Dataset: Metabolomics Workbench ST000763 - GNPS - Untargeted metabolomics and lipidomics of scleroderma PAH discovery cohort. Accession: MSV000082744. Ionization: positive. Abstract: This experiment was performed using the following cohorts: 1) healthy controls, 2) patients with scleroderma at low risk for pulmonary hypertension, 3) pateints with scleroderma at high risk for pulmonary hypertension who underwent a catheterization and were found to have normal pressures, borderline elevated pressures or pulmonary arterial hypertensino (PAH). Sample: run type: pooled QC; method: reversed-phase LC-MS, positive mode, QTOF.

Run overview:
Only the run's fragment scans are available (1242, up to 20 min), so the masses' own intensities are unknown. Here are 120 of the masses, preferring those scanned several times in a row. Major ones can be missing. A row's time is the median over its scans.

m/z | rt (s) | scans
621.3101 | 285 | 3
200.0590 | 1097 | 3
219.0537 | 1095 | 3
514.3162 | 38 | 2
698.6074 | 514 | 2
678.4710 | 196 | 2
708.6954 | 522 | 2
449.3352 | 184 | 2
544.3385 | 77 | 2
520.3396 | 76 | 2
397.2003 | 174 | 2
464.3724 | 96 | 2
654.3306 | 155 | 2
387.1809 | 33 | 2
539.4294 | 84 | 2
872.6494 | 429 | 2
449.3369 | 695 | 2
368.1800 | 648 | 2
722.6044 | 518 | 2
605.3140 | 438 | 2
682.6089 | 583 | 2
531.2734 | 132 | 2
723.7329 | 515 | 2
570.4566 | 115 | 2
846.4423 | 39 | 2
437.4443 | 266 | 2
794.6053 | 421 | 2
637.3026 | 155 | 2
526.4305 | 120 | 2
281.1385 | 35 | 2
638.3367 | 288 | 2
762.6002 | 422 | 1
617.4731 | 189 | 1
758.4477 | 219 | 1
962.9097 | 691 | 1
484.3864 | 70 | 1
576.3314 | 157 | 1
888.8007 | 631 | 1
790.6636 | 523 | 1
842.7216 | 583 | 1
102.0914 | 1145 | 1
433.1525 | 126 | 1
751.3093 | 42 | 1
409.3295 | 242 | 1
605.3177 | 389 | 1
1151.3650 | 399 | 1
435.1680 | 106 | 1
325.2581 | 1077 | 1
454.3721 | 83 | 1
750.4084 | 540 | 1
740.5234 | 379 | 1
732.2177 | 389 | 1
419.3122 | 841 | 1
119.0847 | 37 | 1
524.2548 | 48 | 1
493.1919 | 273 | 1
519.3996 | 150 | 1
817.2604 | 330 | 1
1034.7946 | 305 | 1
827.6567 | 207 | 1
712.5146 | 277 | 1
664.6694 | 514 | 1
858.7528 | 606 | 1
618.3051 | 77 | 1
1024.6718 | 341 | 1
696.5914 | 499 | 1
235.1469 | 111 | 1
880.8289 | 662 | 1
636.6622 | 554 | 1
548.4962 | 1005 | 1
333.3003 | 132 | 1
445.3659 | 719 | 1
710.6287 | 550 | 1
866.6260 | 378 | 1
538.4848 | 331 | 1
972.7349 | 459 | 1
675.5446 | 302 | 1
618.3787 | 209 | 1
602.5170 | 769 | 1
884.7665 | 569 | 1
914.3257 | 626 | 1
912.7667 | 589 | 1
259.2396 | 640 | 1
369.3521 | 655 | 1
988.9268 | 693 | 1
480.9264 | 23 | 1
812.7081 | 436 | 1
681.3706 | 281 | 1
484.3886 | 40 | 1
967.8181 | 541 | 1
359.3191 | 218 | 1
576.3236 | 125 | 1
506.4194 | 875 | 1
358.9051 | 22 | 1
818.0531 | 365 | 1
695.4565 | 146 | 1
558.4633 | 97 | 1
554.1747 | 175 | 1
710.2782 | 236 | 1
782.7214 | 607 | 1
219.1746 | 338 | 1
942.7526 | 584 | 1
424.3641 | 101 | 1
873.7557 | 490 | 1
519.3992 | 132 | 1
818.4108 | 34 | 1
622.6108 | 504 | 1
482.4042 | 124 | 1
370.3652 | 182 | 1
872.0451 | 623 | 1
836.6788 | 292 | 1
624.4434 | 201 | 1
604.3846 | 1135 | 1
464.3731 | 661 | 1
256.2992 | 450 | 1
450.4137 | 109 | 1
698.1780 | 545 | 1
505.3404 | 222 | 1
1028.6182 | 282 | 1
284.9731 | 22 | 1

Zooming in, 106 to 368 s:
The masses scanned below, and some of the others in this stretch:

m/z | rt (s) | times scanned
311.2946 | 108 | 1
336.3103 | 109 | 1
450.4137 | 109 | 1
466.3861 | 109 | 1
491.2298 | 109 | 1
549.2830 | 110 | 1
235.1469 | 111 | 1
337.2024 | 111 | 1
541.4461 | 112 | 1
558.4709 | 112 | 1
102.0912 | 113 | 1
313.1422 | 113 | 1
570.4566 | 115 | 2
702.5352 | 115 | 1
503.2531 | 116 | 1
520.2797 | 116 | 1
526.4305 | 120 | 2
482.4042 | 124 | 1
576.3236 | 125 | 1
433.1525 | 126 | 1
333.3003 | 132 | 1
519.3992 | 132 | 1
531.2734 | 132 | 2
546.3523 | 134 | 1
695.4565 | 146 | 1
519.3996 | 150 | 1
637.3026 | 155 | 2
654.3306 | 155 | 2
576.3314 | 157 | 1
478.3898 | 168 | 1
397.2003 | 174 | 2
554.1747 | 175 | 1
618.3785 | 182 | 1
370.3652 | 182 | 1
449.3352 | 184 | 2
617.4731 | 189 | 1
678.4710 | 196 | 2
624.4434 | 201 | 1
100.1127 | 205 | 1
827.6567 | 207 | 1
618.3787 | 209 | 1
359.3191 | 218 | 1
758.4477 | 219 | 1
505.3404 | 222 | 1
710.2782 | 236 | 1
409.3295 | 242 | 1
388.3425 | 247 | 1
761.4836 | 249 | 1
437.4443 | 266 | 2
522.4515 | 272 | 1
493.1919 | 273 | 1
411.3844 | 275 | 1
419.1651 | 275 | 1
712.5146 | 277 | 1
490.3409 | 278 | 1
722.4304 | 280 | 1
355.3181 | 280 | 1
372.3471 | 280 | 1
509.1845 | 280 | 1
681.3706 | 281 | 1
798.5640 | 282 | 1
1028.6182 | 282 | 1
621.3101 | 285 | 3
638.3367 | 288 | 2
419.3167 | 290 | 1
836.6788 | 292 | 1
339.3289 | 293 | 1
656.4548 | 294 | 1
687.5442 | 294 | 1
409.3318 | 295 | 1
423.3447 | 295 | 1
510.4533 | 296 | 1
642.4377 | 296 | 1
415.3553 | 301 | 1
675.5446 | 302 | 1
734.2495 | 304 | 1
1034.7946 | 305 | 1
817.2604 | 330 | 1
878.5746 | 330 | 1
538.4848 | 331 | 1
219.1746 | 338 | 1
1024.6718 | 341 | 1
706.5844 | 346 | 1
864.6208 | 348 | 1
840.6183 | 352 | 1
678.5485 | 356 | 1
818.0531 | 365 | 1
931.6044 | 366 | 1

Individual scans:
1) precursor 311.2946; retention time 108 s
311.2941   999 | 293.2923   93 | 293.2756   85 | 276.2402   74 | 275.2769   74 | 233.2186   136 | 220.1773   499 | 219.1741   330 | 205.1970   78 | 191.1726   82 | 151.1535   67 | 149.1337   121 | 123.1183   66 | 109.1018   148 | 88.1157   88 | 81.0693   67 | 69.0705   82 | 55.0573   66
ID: Ion formula probably C20H39O2+.

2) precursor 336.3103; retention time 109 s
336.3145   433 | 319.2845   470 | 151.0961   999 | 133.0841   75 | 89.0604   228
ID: Likely Triethylene Glycol Monododecyl Ether, CCCCCCCCCCCCOCCOCCOCCO or a close isomer (C18H38O4, [M+NH4]+). (p = 0.80). Likely class: Organooxygen compounds.
Assigned peaks: 336.3145: precursor | 319.2845: C18H39O4+ loss of NH3 | 151.0961: C6H15O4+

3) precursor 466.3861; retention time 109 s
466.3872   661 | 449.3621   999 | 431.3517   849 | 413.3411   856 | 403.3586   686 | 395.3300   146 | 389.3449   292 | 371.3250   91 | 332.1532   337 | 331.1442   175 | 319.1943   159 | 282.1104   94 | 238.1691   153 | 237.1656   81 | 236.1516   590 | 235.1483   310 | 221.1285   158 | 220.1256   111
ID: Ion formula probably C28H52NO4+. (p = 0.76).
Assigned peaks: 466.3872: precursor | 449.3621: C28H49O4+ loss of NH3 | 431.3517: C28H47O3+ loss of H2O + NH3 | 413.3411: C28H45O2+ loss of 2 H2O + NH3 | 403.3586: C27H47O2+ loss of CH5NO2 | 395.3300: C28H43O+ | 237.1656: C18H21+ | 235.1483: C18H19+
Possible structures for C28H48O4 [M+NH4]+ (probability): CC(C)CCCC(C)C1CCC2C(CC(=O)O)C(C3(C)CCC(O)CC3=O)CCC2(C)C1: 21% | CC=CCC1C(CC)C=CC(CCCCCCCC(=O)O)C1CCCCCCCC(=O)O: 3% | none of these: 76%

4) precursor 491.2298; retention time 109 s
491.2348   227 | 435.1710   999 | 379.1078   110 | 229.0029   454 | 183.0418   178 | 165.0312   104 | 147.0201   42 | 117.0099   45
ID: Ion formula probably C23H41O7P2+. (p = 0.59). Likely class: Benzene and substituted derivatives.
Assigned peaks: 491.2348: precursor | 435.1710: C19H33O7P2+ loss of C4H8 | 379.1078: C15H25O7P2+ | 229.0029: C5H11O6P2+ | 165.0312: C5H10O4P+ | 147.0201: C5H8O3P+

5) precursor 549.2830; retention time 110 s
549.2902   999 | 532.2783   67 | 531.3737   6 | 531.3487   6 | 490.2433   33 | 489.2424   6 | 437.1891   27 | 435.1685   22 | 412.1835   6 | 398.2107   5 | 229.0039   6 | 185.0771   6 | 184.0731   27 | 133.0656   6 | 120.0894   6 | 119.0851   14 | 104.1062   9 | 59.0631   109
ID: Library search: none. Formula: undetermined. By mass alone: 119.0851 C9H11+, 104.1062 C5H14NO+.

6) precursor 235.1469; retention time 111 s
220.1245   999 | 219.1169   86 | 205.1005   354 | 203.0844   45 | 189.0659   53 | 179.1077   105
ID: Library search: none. Ranked ion formulas (unconfirmed): C18H19+ 0.88; C10H23N2O2S+ 0.11. Assuming C18H19+: fragments: 219.1169 C17H15+, 205.1005 C16H13+.

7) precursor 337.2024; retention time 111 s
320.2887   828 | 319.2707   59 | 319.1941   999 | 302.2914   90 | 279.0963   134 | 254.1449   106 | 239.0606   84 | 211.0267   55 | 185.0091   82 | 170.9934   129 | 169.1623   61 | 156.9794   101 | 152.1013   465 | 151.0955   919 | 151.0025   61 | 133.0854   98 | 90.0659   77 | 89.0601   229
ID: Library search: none. Formula: undetermined. Precursor loses H2O to 319.1941. By mass alone: 89.0601 C4H9O2+. Possible markers: 89.0601 (polyethylene glycol unit).

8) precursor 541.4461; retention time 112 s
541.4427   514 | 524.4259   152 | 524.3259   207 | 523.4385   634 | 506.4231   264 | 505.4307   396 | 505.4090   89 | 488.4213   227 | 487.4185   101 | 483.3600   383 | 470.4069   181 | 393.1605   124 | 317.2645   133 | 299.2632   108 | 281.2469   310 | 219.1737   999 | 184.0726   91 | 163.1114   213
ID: Ion formula probably C32H61O6+. A better scan would help confirm this. (p = 0.76).
Assigned peaks: 541.4427: precursor | 523.4385: C32H59O5+ loss of H2O | 488.4213: C32H56O3+• | 487.4185: C32H55O3+ loss of 3 H2O | 281.2469: C18H33O2+ | 219.1737: C15H23O+ | 163.1114: C11H15O+

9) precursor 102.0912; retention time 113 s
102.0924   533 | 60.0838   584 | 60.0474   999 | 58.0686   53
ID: Ion formula probably C5H12NO+.

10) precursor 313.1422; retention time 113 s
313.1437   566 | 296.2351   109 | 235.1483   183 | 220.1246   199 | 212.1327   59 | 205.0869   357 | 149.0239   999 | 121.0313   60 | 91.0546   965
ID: Likely Benzyl butyl phthalate, CCCCOC(=O)c1ccccc1C(=O)OCc1ccccc1 or a close isomer (C19H20O4, [M+H]+). (p = 0.79). Likely class: Benzene and substituted derivatives.
Assigned peaks: 313.1437: precursor | 235.1483: C18H19+ loss of CH2O4 | 220.1246: C17H16+• | 205.0869: C12H13O3+ | 149.0239: C8H5O3+ | 91.0546: C7H7+
Possible structures for C19H20O4 [M+H]+ (probability): Benzyl butyl phthalate, CCCCOC(=O)c1ccccc1C(=O)OCc1ccccc1: 44% | none of these: 56%

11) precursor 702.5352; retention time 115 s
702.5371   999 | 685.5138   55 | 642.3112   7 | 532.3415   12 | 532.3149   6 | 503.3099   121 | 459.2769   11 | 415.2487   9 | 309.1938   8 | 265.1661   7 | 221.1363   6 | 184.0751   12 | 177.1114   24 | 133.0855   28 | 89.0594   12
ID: Ion formula probably C35H76NO12+. (p = 0.64).
Assigned peaks: 702.5371: precursor | 685.5138: C35H73O12+ loss of NH3 | 503.3099: C22H47O12+ | 265.1661: C12H25O6+ | 184.0751: C12H10NO+ | 177.1114: C8H17O4+ | 133.0855: C6H13O3+ | 89.0594: C4H9O2+
Possible structures for C35H72O12 [M+NH4]+ (probability): CCCCCCCCCCCCCOCCOCCOCCOCCOCCOCCOCCOCCOCCOCCOCCO: 13% | CCCCCCCCCCCC(C)OCCOCCOCCOCCOCCOCCOCCOCCOCCOCCOCCO (in silico): 8% | none of these: 79%

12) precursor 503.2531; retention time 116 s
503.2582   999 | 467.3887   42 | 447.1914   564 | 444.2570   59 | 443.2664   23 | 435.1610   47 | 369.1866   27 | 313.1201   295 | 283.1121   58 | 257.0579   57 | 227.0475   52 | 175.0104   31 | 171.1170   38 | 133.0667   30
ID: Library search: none. Formula: undetermined. Precursor loses C4H8 to 447.1914. By mass alone: 171.1170 C13H15+.

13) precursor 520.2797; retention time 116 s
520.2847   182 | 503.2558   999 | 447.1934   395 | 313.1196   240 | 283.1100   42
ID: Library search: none. Ranked ion formulas (unconfirmed): C30H38N3O5+ 0.69. Assuming C30H38N3O5+: peaks explained: 503.2558 C30H35N2O5+, 447.1934 C26H27N2O5+, 313.1196 C17H17N2O4+, 283.1100 C16H15N2O3+. Precursor loses NH3 to 503.2558.

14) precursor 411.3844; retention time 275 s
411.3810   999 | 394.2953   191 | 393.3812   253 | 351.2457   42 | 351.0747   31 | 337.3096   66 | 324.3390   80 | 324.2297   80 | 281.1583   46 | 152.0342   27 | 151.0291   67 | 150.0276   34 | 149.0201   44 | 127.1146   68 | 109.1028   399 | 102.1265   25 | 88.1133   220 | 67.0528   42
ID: Ion formula probably C26H51O3+. A better scan would help confirm this.

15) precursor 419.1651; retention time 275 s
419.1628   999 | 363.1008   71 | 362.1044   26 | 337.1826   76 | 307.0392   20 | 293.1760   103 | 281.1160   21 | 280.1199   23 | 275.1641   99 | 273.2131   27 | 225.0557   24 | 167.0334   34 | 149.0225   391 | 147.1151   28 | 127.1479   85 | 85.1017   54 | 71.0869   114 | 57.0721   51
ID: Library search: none. Formula: undetermined. By mass alone: 127.1479 C9H19+, 85.1017 C6H13+.

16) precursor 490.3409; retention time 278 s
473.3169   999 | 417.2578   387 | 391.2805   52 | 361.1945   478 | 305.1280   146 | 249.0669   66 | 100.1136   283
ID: Ion formula probably C29H49NO3P+. (p = 0.64).
Assigned peaks: 473.3169: C29H46O3P+ loss of NH3 | 417.2578: C25H38O3P+ loss of C4H11N | 361.1945: C21H30O3P+ | 249.0669: C13H14O3P+

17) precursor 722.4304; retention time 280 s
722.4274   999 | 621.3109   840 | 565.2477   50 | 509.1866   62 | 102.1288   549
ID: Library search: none. Ranked ion formulas (unconfirmed): C35H64NO14+ 0.36. By mass alone: 102.1288 C6H16N+.

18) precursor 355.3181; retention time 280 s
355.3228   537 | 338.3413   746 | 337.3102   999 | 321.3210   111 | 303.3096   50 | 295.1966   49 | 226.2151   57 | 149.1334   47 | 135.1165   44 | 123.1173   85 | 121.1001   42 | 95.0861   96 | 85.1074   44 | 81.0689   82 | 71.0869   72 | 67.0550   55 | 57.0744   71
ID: Ion formula probably C22H43O3+. (p = 0.58).
Assigned peaks: 355.3228: precursor | 337.3102: C22H41O2+ loss of H2O | 149.1334: C11H17+ | 135.1165: C10H15+ | 123.1173: C9H15+ | 95.0861: C7H11+ | 67.0550: C5H7+
Possible structures for C22H42O3 [M+H]+ (probability): 4-hydroxybut-2-enyl octadecanoate, CCCCCCCCCCCCCCCCCC(=O)OCC=CCO: 10% | none of these: 90%

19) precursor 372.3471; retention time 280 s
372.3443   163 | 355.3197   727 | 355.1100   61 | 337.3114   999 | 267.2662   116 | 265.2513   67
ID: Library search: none. Ranked ion formulas (unconfirmed): C22H46NO3+ 0.88. Assuming C22H46NO3+: assigned product ions: 355.3197 C22H43O3+, 337.3114 C22H41O2+. Precursor loses H2O + NH3 to 337.3114.

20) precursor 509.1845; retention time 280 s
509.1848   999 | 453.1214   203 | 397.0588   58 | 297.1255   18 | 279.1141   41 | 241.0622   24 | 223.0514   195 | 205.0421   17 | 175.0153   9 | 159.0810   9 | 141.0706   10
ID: Likely metal adduct ion. (p = 0.66)

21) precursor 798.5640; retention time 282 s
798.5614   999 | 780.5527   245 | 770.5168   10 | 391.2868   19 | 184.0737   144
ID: Likely formula C44H80NO9P ([M+H]+, ion C44H81NO9P+). (p = 0.89). Likely class: Glycerophospholipids.
Assigned peaks: 798.5614: precursor | 780.5527: C44H79NO8P+ loss of H2O | 391.2868: C24H39O4+ | 184.0737: C5H15NO4P+

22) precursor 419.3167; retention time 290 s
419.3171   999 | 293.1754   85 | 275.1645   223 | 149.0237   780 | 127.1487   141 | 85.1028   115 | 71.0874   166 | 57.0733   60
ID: Likely Diisononyl phthalate, CC(C)CCCCCCOC(=O)c1ccccc1C(=O)OCCCCCCC(C)C or a close isomer (C26H42O4, [M+H]+). (p = 0.76). Likely class: Benzene and substituted derivatives.
Assigned peaks: 419.3171: precursor | 293.1754: C17H25O4+ | 275.1645: C17H23O3+ | 149.0237: C8H5O3+ | 127.1487: C9H19+

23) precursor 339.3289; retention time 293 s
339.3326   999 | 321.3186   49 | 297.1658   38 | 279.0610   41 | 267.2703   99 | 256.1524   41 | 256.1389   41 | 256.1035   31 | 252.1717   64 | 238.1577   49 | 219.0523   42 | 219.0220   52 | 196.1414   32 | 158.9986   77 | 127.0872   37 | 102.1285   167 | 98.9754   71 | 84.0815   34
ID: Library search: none. Formula: undetermined. Precursor loses H2O to 321.3186. By mass alone: 127.0872 C6H11N2O+, 102.1285 C6H16N+, 84.0815 C5H10N+. Possible markers: 84.0815 (lysine or pipecolate immonium).

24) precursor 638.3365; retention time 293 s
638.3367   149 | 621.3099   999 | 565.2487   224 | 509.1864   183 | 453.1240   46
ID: Ion formula probably C33H54NO7P2+. (p = 0.59).
Assigned peaks: 638.3367: precursor | 621.3099: C33H51O7P2+ loss of NH3 | 565.2487: C29H43O7P2+ loss of C4H11N | 509.1864: C25H35O7P2+ | 453.1240: C21H27O7P2+
Possible structures for C33H50O7P2 [M+NH4]+ (probability): CC(C)(C)c1ccc(OP2OCC3(CO2)COP(=O)(Oc2ccc(C(C)(C)C)cc2C(C)(C)C)OC3)c(C(C)(C)C)c1: 39% | none of these: 61%

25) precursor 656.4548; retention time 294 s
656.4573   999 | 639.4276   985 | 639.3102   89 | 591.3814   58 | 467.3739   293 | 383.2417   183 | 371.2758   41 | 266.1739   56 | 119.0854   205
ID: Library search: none. Formula: undetermined. Precursor loses NH3 to 639.4276. By mass alone: 119.0854 C9H11+.

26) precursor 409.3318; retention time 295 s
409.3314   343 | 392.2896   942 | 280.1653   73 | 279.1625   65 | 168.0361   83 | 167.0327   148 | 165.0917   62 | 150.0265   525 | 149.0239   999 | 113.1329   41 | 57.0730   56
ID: Ion formula probably C25H45O4+. A better scan would help confirm this.

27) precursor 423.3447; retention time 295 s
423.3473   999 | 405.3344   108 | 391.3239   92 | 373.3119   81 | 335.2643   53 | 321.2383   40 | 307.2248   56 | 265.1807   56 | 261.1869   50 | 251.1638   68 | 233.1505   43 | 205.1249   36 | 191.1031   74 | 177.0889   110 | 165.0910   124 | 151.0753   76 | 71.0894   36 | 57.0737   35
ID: Ion formula probably C26H47O4+. A better scan would help confirm this.

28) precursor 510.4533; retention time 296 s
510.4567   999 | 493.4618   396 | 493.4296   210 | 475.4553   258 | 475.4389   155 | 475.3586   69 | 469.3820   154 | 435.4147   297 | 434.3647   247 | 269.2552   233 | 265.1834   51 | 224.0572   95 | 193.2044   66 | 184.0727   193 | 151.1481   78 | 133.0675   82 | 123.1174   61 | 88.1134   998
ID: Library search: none. Formula: undetermined. Precursor loses NH3 to 493.4296. By mass alone: 151.1481 C11H19+, 123.1174 C9H15+.

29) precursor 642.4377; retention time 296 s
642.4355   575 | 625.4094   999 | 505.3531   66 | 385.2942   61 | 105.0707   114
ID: Ion formula probably C38H60NO7+. (p = 0.51).
Assigned peaks: 642.4355: precursor | 625.4094: C38H57O7+ loss of NH3 | 505.3531: C30H49O6+ | 385.2942: C22H41O5+ | 105.0707: C8H9+
Possible structures for C38H56O7 [M+NH4]+ (probability): CCCCCCCCCCCCCCCC(=O)OCC(O)C1OC(c2ccc(C)cc2)OC2COC(c3ccc(C)cc3)OC21 (in silico): 10% | none of these: 90%

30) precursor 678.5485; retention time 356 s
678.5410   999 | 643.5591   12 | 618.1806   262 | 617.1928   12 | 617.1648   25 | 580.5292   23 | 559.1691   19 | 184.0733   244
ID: Ion formula probably C37H77NO7P+.

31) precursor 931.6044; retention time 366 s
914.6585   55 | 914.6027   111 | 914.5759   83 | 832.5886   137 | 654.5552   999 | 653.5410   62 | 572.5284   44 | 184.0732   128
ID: Probably PI 40:5, C49H85O13P, as [M+NH4]+. What was isolated is the M+1 isotope of that ion. (p = 0.76)

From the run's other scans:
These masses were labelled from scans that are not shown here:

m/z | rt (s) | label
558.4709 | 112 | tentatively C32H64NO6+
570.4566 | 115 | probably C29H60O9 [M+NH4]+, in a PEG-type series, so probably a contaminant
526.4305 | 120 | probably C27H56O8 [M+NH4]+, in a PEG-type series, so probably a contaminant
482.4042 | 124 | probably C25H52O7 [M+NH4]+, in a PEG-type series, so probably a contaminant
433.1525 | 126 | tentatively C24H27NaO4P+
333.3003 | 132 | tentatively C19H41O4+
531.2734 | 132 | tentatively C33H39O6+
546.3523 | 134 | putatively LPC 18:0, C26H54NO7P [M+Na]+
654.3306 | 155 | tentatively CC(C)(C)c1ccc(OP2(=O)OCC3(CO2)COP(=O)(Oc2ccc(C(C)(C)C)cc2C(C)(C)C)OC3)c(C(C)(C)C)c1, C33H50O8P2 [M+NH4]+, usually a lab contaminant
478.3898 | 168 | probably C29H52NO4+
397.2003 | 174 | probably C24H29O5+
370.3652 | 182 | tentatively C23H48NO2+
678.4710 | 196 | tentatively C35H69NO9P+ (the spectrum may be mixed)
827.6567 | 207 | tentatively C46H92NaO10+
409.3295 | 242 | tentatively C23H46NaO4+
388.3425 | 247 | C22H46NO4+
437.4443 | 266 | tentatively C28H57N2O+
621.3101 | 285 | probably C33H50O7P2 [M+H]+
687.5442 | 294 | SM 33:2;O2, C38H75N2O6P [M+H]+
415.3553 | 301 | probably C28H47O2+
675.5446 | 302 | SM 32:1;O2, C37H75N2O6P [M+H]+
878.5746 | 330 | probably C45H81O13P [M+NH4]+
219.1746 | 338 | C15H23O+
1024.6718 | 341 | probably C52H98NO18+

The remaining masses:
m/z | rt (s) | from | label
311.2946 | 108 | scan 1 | tentatively C20H39O2+
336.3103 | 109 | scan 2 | likely Triethylene Glycol Monododecyl Ether or an isomer, C18H38O4 [M+NH4]+, usually a lab contaminant
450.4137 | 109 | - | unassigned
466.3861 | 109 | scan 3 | tentatively C28H52NO4+
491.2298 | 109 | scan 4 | tentatively C23H41O7P2+
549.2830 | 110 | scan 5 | unassigned
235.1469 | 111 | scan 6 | unassigned
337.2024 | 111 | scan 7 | unassigned
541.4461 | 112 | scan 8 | tentatively C32H61O6+
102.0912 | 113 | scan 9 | tentatively C5H12NO+
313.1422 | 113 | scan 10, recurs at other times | likely Benzyl butyl phthalate or an isomer, C19H20O4 [M+H]+, usually a lab contaminant (perhaps background, or a peak's tail)
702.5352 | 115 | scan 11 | tentatively C35H76NO12+
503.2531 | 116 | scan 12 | unassigned
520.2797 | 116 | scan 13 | unassigned
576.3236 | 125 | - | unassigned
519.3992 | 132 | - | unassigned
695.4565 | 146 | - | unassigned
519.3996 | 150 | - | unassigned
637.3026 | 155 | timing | probably [M+H]+ of the molecule that gives 654.3306 (C33H50O8P2), usually a lab contaminant
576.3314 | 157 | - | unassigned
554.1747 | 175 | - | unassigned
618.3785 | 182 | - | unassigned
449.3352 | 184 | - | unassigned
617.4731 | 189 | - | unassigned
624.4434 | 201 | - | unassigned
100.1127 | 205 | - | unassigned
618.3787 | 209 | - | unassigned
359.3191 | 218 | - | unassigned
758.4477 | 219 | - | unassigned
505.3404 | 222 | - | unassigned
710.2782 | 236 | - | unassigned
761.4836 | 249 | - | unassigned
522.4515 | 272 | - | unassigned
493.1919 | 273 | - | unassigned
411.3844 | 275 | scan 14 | tentatively C26H51O3+
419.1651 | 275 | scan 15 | unassigned
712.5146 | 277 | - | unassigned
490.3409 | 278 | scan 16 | tentatively C29H49NO3P+
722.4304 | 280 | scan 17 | unassigned
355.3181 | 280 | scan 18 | tentatively C22H43O3+
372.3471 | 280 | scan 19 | unassigned
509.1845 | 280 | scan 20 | probably a metal adduct ion
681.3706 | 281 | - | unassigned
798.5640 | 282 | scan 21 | probably C44H80NO9P [M+H]+
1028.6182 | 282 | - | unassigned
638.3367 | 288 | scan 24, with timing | probably [M+NH4]+ of the molecule that gives 621.3101 (C33H50O7P2)
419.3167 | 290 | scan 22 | likely Diisononyl phthalate or an isomer, C26H42O4 [M+H]+, usually a lab contaminant
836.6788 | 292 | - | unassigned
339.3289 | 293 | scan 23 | unassigned
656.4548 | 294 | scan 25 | unassigned
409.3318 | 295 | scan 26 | tentatively C25H45O4+
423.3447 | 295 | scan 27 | tentatively C26H47O4+
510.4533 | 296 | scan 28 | unassigned
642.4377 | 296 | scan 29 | tentatively C38H60NO7+
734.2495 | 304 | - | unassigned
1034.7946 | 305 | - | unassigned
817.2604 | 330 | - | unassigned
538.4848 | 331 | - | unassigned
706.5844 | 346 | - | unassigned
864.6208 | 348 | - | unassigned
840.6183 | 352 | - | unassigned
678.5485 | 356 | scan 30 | tentatively C37H77NO7P+
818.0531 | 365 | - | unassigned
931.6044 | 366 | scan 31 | perhaps an isotope peak of C49H89NO13P+

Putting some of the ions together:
- At 155 s, 2 masses probably come from one molecule, tentatively CC(C)(C)c1ccc(OP2(=O)OCC3(CO2)COP(=O)(Oc2ccc(C(C)(C)C)cc2C(C)(C)C)OC3)c(C(C)(C)C)c1 (C33H50O8P2), usually a lab contaminant: 654.3306 [M+NH4]+ and 637.3026 [M+H]+.
- At 285 s, 2 masses probably come from one molecule, C33H50O7P2: 621.3101 [M+H]+ and 638.3367 [M+NH4]+.